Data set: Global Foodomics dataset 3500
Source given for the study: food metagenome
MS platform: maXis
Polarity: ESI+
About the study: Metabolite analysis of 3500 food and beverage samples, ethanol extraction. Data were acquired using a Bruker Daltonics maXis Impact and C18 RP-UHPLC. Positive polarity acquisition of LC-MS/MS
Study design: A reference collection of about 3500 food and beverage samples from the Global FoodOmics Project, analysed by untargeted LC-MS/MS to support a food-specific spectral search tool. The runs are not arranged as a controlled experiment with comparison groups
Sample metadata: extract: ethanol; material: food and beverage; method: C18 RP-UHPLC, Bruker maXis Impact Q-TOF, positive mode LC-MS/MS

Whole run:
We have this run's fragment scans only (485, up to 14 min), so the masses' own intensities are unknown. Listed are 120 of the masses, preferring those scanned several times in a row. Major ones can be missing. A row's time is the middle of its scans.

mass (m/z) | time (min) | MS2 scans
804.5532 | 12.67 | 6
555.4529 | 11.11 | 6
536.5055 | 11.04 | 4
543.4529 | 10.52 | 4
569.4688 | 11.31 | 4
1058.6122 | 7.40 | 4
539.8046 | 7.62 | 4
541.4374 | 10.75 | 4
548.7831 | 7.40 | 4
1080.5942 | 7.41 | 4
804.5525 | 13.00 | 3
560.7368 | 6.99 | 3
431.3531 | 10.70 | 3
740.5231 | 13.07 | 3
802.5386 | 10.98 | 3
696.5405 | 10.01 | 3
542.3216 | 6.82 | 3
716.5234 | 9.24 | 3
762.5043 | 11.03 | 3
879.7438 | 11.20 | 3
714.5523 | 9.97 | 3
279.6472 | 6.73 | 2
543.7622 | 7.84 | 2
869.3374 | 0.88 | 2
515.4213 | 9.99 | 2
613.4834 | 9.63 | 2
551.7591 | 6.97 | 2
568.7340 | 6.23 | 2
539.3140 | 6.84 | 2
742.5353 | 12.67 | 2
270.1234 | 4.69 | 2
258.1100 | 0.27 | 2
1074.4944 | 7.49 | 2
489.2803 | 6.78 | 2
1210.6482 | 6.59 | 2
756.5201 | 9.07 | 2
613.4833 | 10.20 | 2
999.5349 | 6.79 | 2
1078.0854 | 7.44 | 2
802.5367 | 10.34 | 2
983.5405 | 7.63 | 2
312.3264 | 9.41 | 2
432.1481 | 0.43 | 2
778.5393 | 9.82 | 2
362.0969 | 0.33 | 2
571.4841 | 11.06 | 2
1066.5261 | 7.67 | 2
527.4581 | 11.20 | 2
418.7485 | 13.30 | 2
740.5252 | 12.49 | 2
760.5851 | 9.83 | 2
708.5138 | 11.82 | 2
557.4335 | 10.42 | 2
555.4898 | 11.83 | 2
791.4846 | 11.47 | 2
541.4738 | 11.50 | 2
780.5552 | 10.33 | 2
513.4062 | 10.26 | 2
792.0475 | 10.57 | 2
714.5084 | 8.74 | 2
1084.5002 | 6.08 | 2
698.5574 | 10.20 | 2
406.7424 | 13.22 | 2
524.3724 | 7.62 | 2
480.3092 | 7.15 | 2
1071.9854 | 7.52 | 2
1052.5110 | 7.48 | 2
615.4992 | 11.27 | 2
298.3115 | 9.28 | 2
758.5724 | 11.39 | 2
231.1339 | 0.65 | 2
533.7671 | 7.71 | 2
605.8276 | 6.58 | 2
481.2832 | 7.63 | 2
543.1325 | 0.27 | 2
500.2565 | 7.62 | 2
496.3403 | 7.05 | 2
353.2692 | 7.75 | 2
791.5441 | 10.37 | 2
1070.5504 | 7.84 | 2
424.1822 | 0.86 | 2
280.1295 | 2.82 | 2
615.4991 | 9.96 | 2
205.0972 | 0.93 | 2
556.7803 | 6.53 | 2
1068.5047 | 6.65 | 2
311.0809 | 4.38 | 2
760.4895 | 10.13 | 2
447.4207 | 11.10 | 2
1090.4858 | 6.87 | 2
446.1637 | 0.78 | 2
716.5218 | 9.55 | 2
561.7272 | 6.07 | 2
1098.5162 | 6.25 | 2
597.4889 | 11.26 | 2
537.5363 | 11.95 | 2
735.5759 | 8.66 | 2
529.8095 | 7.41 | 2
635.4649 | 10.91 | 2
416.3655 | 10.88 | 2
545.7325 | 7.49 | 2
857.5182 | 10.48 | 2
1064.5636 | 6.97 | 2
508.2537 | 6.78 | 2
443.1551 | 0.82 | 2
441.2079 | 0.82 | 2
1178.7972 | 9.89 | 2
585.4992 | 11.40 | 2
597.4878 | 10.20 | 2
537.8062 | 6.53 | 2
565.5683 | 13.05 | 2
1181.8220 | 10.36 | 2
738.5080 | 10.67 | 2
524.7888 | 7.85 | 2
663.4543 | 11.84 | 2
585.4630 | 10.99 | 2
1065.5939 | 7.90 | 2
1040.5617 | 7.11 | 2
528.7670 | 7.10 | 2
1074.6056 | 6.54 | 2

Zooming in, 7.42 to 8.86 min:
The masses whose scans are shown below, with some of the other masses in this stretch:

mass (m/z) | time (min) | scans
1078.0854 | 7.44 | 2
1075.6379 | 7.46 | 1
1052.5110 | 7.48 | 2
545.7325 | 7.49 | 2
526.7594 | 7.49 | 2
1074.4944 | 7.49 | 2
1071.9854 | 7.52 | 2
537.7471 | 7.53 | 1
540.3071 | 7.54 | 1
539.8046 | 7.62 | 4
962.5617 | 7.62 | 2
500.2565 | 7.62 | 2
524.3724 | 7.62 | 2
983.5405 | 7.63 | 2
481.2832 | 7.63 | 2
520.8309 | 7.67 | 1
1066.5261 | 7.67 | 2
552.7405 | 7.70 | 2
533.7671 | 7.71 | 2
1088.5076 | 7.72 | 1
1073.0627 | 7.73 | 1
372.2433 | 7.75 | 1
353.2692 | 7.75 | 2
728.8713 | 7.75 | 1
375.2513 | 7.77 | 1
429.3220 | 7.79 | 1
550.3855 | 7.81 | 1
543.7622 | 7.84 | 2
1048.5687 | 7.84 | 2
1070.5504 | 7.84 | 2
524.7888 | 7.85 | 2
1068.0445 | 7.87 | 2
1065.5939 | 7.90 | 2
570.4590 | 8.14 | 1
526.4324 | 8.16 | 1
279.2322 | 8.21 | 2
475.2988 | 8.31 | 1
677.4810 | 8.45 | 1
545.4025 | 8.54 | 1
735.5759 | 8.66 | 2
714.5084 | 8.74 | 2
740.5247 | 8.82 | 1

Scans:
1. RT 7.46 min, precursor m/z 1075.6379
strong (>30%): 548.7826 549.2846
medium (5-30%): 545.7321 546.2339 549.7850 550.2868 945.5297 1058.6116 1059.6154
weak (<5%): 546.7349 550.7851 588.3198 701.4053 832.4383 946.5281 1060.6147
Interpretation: Ion formula probably C56H87N10O9S+. Some main peaks are unassigned, so the spectrum may be mixed.

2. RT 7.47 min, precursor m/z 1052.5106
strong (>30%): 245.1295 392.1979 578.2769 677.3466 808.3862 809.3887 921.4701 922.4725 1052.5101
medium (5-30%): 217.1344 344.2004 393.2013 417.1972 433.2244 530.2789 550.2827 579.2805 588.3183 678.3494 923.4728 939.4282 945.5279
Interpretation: C55H74N9O8S2+; most likely C55H73N9O8S2 as [M+H]+. No structure assigned. Likely class: Carboxylic acids and derivatives.
Possible structures for C55H73N9O8S2 [M+H]+ (probability): CCC(C)C1NC(=O)C(CCSC)NC(=O)C(C(C)C)NC(=O)C(Cc2c[nH]c3ccccc23)NC(=O)C(Cc2ccccc2)NC(=O)C(Cc2ccccc2)NC(=O)C2CCCN2C(=O)C(CCSC)NC1=O (in silico) 16%; CSCCC1N=C(O)C(CC(C)C)N=C(O)C(CCSC)N=C(O)C(C(C)C)N=C(O)C(Cc2c[nH]c3ccccc23)N=C(O)C(Cc2ccccc2)N=C(O)C(Cc2ccccc2)N=C(O)C2CCCN2C1=O 4%; something else 80%
Peak formulas, by exact mass: 1052.5101 precursor; 217.1344 C13H17N2O+

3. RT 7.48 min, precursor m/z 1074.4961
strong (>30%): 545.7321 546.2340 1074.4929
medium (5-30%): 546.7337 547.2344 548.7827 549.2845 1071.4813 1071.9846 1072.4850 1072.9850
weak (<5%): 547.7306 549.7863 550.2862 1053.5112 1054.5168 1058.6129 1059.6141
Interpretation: Comes out with scan 2, and together they fit one molecule, C55H73N9O8S2, as [M+H]+ there and [M+Na]+ here. The ion is then C55H73N9NaO8S2+.

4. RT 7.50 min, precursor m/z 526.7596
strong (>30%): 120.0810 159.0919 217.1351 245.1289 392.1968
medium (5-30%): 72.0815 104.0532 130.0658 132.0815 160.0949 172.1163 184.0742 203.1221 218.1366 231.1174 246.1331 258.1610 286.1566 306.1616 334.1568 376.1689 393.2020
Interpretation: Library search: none. No confident formula. Small ions: 159.0919 C10H11N2+, 132.0815 C9H10N+, 130.0658 C9H8N+, 120.0810 C8H10N+. Often a marker: 159.0919 (tryptophan immonium), 130.0658 (indole methylene), 120.0810 (phenylalanine immonium); isomers are possible.

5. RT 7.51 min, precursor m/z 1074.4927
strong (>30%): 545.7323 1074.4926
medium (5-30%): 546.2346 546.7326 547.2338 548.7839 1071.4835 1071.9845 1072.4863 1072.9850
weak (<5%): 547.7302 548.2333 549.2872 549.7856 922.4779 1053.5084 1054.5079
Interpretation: Appears at about the same time as scan 2, and together they fit one molecule, C55H73N9O8S2, as [M+H]+ there and [M+Na]+ here. The ion is then C55H73N9NaO8S2+.

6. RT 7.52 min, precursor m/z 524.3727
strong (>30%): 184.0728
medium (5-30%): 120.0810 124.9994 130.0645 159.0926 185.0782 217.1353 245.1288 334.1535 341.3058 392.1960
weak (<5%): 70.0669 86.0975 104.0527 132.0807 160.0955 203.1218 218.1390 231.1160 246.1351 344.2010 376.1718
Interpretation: Composition C26H55NO7P+; not identified further. Likely class: Glycerophospholipids.
Peak formulas, by exact mass: 341.3058 C21H41O3+; 184.0728 C5H15NO4P+; 130.0645 C9H8N+; 124.9994 C2H6O4P+; 120.0810 C8H10N+; 86.0975 C5H12N+

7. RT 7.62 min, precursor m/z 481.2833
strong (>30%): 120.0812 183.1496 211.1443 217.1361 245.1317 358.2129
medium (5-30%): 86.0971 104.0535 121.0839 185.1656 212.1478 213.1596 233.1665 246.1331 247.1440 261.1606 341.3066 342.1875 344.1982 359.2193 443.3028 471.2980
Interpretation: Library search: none. No confident formula. Small ions: 120.0812 C8H10N+, 86.0971 C5H12N+. Often a marker: 120.0812 (phenylalanine immonium), 86.0971 (leucine or isoleucine immonium); isomers are possible.

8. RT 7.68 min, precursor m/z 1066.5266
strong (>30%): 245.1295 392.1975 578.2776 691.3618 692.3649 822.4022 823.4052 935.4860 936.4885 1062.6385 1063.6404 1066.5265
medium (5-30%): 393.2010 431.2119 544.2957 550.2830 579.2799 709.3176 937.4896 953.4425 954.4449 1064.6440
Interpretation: C56H76N9O8S2+; most likely C56H75N9O8S2 as [M+H]+. No structure assigned. Likely class: Carboxylic acids and derivatives.
Possible structures for C56H75N9O8S2 [M+H]+ (probability): CCC(C)C1NC(=O)C(Cc2c[nH]c3ccccc23)NC(=O)C(Cc2ccccc2)NC(=O)C(Cc2ccccc2)NC(=O)C2CCCN2C(=O)C(CCSC)NC(=O)C(C(C)CC)NC(=O)C(CCSC)NC1=O (in silico) 13%; CCC(C)C1N=C(O)C(Cc2c[nH]c3ccccc23)N=C(O)C(Cc2ccccc2)N=C(O)C(Cc2ccccc2)N=C(O)C2CCCN2C(=O)C(CCSC)N=C(O)C(CC(C)C)N=C(O)C(CCSC)N=C1O 5%; CCC(C)C1NC(=O)C(CCSC)NC(=O)C(CC(C)C)NC(=O)C(Cc2c[nH]c3ccccc23)NC(=O)C(Cc2ccccc2)NC(=O)C(Cc2ccccc2)NC(=O)C2CCCN2C(=O)C(CCSC)NC1=O (in silico) 4%; something else 78%
Peak formulas, by exact mass: 1066.5265 precursor; 954.4449 C54H64N7O5S2+; 953.4425 C50H65N8O7S2+

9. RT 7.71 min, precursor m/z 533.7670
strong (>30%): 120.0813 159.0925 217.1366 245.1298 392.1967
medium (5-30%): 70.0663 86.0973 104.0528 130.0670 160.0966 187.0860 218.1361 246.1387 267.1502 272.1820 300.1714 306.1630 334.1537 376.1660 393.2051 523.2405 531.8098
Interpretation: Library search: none. No confident formula. Small ions: 120.0813 C8H10N+. Often a marker: 120.0813 (phenylalanine immonium); isomers are possible.

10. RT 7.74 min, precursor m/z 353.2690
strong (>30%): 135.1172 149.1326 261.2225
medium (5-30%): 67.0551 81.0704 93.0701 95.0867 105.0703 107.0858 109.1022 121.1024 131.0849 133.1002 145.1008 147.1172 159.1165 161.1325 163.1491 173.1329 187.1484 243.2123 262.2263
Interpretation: [M+H]+ of MG 18:3, C21H36O4.
Peak formulas, by exact mass: 261.2225 C18H29O+ (loss of C3H8O3); 187.1484 C14H19+; 173.1329 C13H17+; 163.1491 C12H19+; 161.1325 C12H17+; 159.1165 C12H15+; 149.1326 C11H17+; 147.1172 C11H15+; 145.1008 C11H13+; 135.1172 C10H15+; 131.0849 C10H11+; 109.1022 C8H13+; 107.0858 C8H11+; 105.0703 C8H9+; 93.0701 C7H9+; 81.0704 C6H9+; 67.0551 C5H7+

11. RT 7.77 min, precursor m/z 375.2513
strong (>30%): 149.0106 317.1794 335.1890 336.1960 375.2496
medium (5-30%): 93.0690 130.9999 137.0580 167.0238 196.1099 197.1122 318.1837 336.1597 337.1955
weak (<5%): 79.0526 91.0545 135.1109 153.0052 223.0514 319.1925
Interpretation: Comes out with scan 10, and the two masses fit one molecule, C21H36O4, as [M+H]+ there and [M+Na]+ here. So this ion is probably C21H36NaO4+.

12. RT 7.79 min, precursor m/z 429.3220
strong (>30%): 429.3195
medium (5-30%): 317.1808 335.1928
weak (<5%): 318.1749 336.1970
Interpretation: Composition C24H45O6+; not identified further. A better scan would help confirm this.

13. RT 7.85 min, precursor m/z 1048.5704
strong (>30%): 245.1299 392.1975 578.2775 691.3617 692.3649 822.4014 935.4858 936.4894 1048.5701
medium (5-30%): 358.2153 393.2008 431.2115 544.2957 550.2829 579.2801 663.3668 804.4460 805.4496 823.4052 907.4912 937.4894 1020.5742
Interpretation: Tentatively CCC(C)C1NC(=O)C(Cc2c[nH]c3ccccc23)NC(=O)C(Cc2ccccc2)NC(=O)C(Cc2ccccc2)NC(=O)C2CCCN2C(=O)C(CC(C)C)NC(=O)C(CC(C)C)NC(=O)C(CCSC)NC1=O or a related isomer (C57H77N9O8S, [M+H]+). Likely class: Carboxylic acids and derivatives.
Possible structures for C57H77N9O8S [M+H]+ (probability): CCC(C)C1NC(=O)C(Cc2c[nH]c3ccccc23)NC(=O)C(Cc2ccccc2)NC(=O)C(Cc2ccccc2)NC(=O)C2CCCN2C(=O)C(CC(C)C)NC(=O)C(CC(C)C)NC(=O)C(CCSC)NC1=O 18%; CCC(C)C1NC(=O)C(Cc2c[nH]c3ccccc23)NC(=O)C(Cc2ccccc2)NC(=O)C(Cc2ccccc2)NC(=O)C2CCCN2C(=O)C(C(C)CC)NC(=O)C(C(C)CC)NC(=O)C(CCSC)NC1=O (in silico) 8%; something else 74%
Peak formulas, by exact mass: 1048.5701 precursor; 1020.5742 C56H78N9O7S+ (loss of CO); 935.4858 C51H67N8O7S+

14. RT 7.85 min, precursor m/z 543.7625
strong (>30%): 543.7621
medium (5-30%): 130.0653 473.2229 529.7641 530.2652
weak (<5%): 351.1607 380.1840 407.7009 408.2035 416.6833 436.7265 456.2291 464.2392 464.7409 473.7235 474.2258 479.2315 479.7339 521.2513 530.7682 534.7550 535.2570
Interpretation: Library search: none. No confident formula. Small ions: 130.0653 C9H8N+. Often a marker: 130.0653 (indole methylene); isomers are possible.

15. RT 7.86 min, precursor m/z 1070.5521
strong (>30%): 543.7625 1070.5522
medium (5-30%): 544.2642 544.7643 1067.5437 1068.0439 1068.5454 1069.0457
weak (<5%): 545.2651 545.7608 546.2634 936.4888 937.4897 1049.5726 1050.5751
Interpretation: Appears at about the same time as scan 13, and the two masses fit one molecule, C57H77N9O8S, as [M+H]+ there and [M+Na]+ here. The ion is then C57H77N9NaO8S+.

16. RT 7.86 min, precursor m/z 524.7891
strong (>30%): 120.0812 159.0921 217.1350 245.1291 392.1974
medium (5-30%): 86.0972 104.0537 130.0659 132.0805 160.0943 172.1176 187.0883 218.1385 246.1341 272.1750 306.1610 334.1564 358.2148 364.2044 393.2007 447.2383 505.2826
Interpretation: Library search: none. No confident formula. Small ions: 159.0921 C10H11N2+, 132.0805 C9H10N+, 130.0659 C9H8N+, 120.0812 C8H10N+. Often a marker: 159.0921 (tryptophan immonium), 130.0659 (indole methylene), 120.0812 (phenylalanine immonium); isomers are possible.

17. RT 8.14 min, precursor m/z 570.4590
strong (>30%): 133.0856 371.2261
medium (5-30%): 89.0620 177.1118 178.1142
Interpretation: Ion formula probably C29H64NO9+.
Peak formulas, by exact mass: 177.1118 C8H17O4+; 133.0856 C6H13O3+

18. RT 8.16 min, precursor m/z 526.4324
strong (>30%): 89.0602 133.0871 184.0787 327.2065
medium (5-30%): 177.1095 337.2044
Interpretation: C27H60NO8+; most likely C27H56O8 as [M+NH4]+. No structure assigned. Likely class: Organooxygen compounds. A better scan would help confirm this.
Possible structures for C27H56O8 [M+NH4]+ (probability): CCCCCCCCCCCCCOCCOCCOCCOCCOCCOCCOCCO 15%; CCCCCCCCCCCC(C)OCCOCCOCCOCCOCCOCCOCCO (in silico) 8%; something else 77%

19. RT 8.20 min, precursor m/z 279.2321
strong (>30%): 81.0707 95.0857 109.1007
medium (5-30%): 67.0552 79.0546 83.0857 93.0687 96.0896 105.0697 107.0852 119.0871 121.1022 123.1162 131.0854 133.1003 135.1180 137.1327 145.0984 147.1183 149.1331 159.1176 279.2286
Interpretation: Probably FA 18:3, C18H30O2, as [M+H]+.
Peak formulas, by exact mass: 149.1331 C11H17+; 137.1327 C10H17+; 135.1180 C10H15+; 131.0854 C10H11+; 123.1162 C9H15+; 121.1022 C9H13+; 109.1007 C8H13+; 107.0852 C8H11+; 105.0697 C8H9+; 95.0857 C7H11+; 83.0857 C6H11+; 81.0707 C6H9+; 79.0546 C6H7+; 67.0552 C5H7+

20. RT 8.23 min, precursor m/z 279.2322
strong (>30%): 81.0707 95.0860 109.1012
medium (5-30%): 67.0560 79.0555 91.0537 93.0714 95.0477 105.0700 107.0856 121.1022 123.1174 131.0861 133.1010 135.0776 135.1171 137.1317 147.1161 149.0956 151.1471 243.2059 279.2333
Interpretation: Probably FA 18:3, C18H30O2, as [M+H]+.
Peak formulas, by exact mass: 279.2333 precursor; 149.0956 C10H13O+; 147.1161 C11H15+; 135.1171 C10H15+; 133.1010 C10H13+; 131.0861 C10H11+; 123.1174 C9H15+; 121.1022 C9H13+; 109.1012 C8H13+; 107.0856 C8H11+; 105.0700 C8H9+; 95.0860 C7H11+; 91.0537 C7H7+; 81.0707 C6H9+

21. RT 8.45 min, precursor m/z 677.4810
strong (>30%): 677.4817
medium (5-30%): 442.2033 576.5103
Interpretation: Ion formula probably C34H70NaO11+. This ion alone may not settle the call.

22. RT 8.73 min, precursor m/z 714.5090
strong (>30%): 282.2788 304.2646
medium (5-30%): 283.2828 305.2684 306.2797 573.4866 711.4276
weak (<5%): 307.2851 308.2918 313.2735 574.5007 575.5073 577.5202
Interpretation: C39H73NO8P+; most likely C39H72NO8P as [M+H]+. No structure assigned. Likely class: Glycerophospholipids. A better scan would help confirm this.
Peak formulas, by exact mass: 573.4866 C37H65O4+; 313.2735 C19H37O3+; 306.2797 C20H36NO+; 304.2646 C20H34NO+; 282.2788 C18H36NO+

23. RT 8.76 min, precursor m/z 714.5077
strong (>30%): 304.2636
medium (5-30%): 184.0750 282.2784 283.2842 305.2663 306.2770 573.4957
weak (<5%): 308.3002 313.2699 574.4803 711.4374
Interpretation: Composition C39H73NO8P+; not identified further. Likely class: Glycerophospholipids. A better scan would help confirm this.
Peak formulas, by exact mass: 304.2636 C20H34NO+; 184.0750 C12H10NO+

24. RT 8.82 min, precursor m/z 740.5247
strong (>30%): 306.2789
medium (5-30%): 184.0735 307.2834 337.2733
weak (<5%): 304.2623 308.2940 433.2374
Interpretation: Tentatively LNAPE 18:2/N-18:2, CCCCCC=CCC=CCCCCCCCC(=O)NCCOP(=O)(O)OCC(O)COC(=O)CCCCCCCC=CCC=CCCCCC or a related isomer (C41H74NO8P, [M+H]+). Likely class: Glycerophospholipids.
Peak formulas, by exact mass: 337.2733 C21H37O3+; 306.2789 C20H36NO+; 184.0735 C5H15NO4P+

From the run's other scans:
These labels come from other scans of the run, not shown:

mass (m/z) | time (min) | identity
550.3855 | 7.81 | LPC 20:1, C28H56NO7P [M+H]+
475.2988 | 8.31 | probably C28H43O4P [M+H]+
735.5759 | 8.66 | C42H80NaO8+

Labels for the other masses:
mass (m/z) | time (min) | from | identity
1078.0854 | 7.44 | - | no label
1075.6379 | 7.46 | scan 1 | tentatively C56H87N10O9S+ (the spectrum may be mixed)
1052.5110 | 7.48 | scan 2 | probably C55H73N9O8S2 [M+H]+
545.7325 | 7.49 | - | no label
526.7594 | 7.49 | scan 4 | no label
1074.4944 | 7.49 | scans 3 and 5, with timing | probably [M+Na]+ of the molecule that gives 1052.5110 (C55H73N9O8S2)
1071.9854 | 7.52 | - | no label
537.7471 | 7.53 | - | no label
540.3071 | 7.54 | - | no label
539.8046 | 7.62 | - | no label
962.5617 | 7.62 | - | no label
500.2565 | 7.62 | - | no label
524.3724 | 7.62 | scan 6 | C26H55NO7P+
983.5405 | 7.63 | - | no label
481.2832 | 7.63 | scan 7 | no label
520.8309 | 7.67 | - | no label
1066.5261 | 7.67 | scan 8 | probably C56H75N9O8S2 [M+H]+
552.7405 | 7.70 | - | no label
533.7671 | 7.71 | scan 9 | no label
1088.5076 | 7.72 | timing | probably [M+Na]+ of the molecule that gives 1066.5261 (C56H75N9O8S2)
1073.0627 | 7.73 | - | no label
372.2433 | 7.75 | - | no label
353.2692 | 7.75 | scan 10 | MG 18:3, C21H36O4 [M+H]+
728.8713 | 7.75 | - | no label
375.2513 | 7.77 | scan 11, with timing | probably [M+Na]+ of the molecule that gives 353.2692 (MG 18:3)
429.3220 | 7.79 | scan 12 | probably C24H45O6+
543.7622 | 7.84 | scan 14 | no label
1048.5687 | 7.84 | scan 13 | tentatively CCC(C)C1NC(=O)C(Cc2c[nH]c3ccccc23)NC(=O)C(Cc2ccccc2)NC(=O)C(Cc2ccccc2)NC(=O)C2CCCN2C(=O)C(CC(C)C)NC(=O)C(CC(C)C)NC(=O)C(CCSC)NC1=O or an isomer, C57H77N9O8S [M+H]+
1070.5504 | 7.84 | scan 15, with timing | probably [M+Na]+ of the molecule that gives 1048.5687 (C57H77N9O8S)
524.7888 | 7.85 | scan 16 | no label
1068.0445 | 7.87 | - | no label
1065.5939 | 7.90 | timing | probably [M+NH4]+ of the molecule that gives 1048.5687 (C57H77N9O8S)
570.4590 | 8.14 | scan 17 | tentatively C29H64NO9+
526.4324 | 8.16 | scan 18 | probably C27H56O8 [M+NH4]+
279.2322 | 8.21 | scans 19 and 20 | likely FA 18:3, C18H30O2 [M+H]+
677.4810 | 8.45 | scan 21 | tentatively C34H70NaO11+
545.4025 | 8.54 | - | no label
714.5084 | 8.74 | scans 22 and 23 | probably C39H72NO8P [M+H]+
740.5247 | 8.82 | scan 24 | tentatively LNAPE 18:2/N-18:2 or an isomer, C41H74NO8P [M+H]+

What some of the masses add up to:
- At 7.48 min, 2 masses probably come from one molecule, C55H73N9O8S2: 1052.5110 [M+H]+ and 1074.4944 [M+Na]+.
- At 7.67 min, 2 masses probably come from one molecule, C56H75N9O8S2: 1066.5261 [M+H]+ and 1088.5076 [M+Na]+.
- At 7.75 min, 2 masses probably come from one molecule, MG 18:3 (C21H36O4): 353.2692 [M+H]+ and 375.2513 [M+Na]+.
- At 7.84 min, 3 masses probably come from one molecule, tentatively CCC(C)C1NC(=O)C(Cc2c[nH]c3ccccc23)NC(=O)C(Cc2ccccc2)NC(=O)C(Cc2ccccc2)NC(=O)C2CCCN2C(=O)C(CC(C)C)NC(=O)C(CC(C)C)NC(=O)C(CCSC)NC1=O or an isomer (C57H77N9O8S): 1048.5687 [M+H]+, 1070.5504 [M+Na]+ and 1065.5939 [M+NH4]+.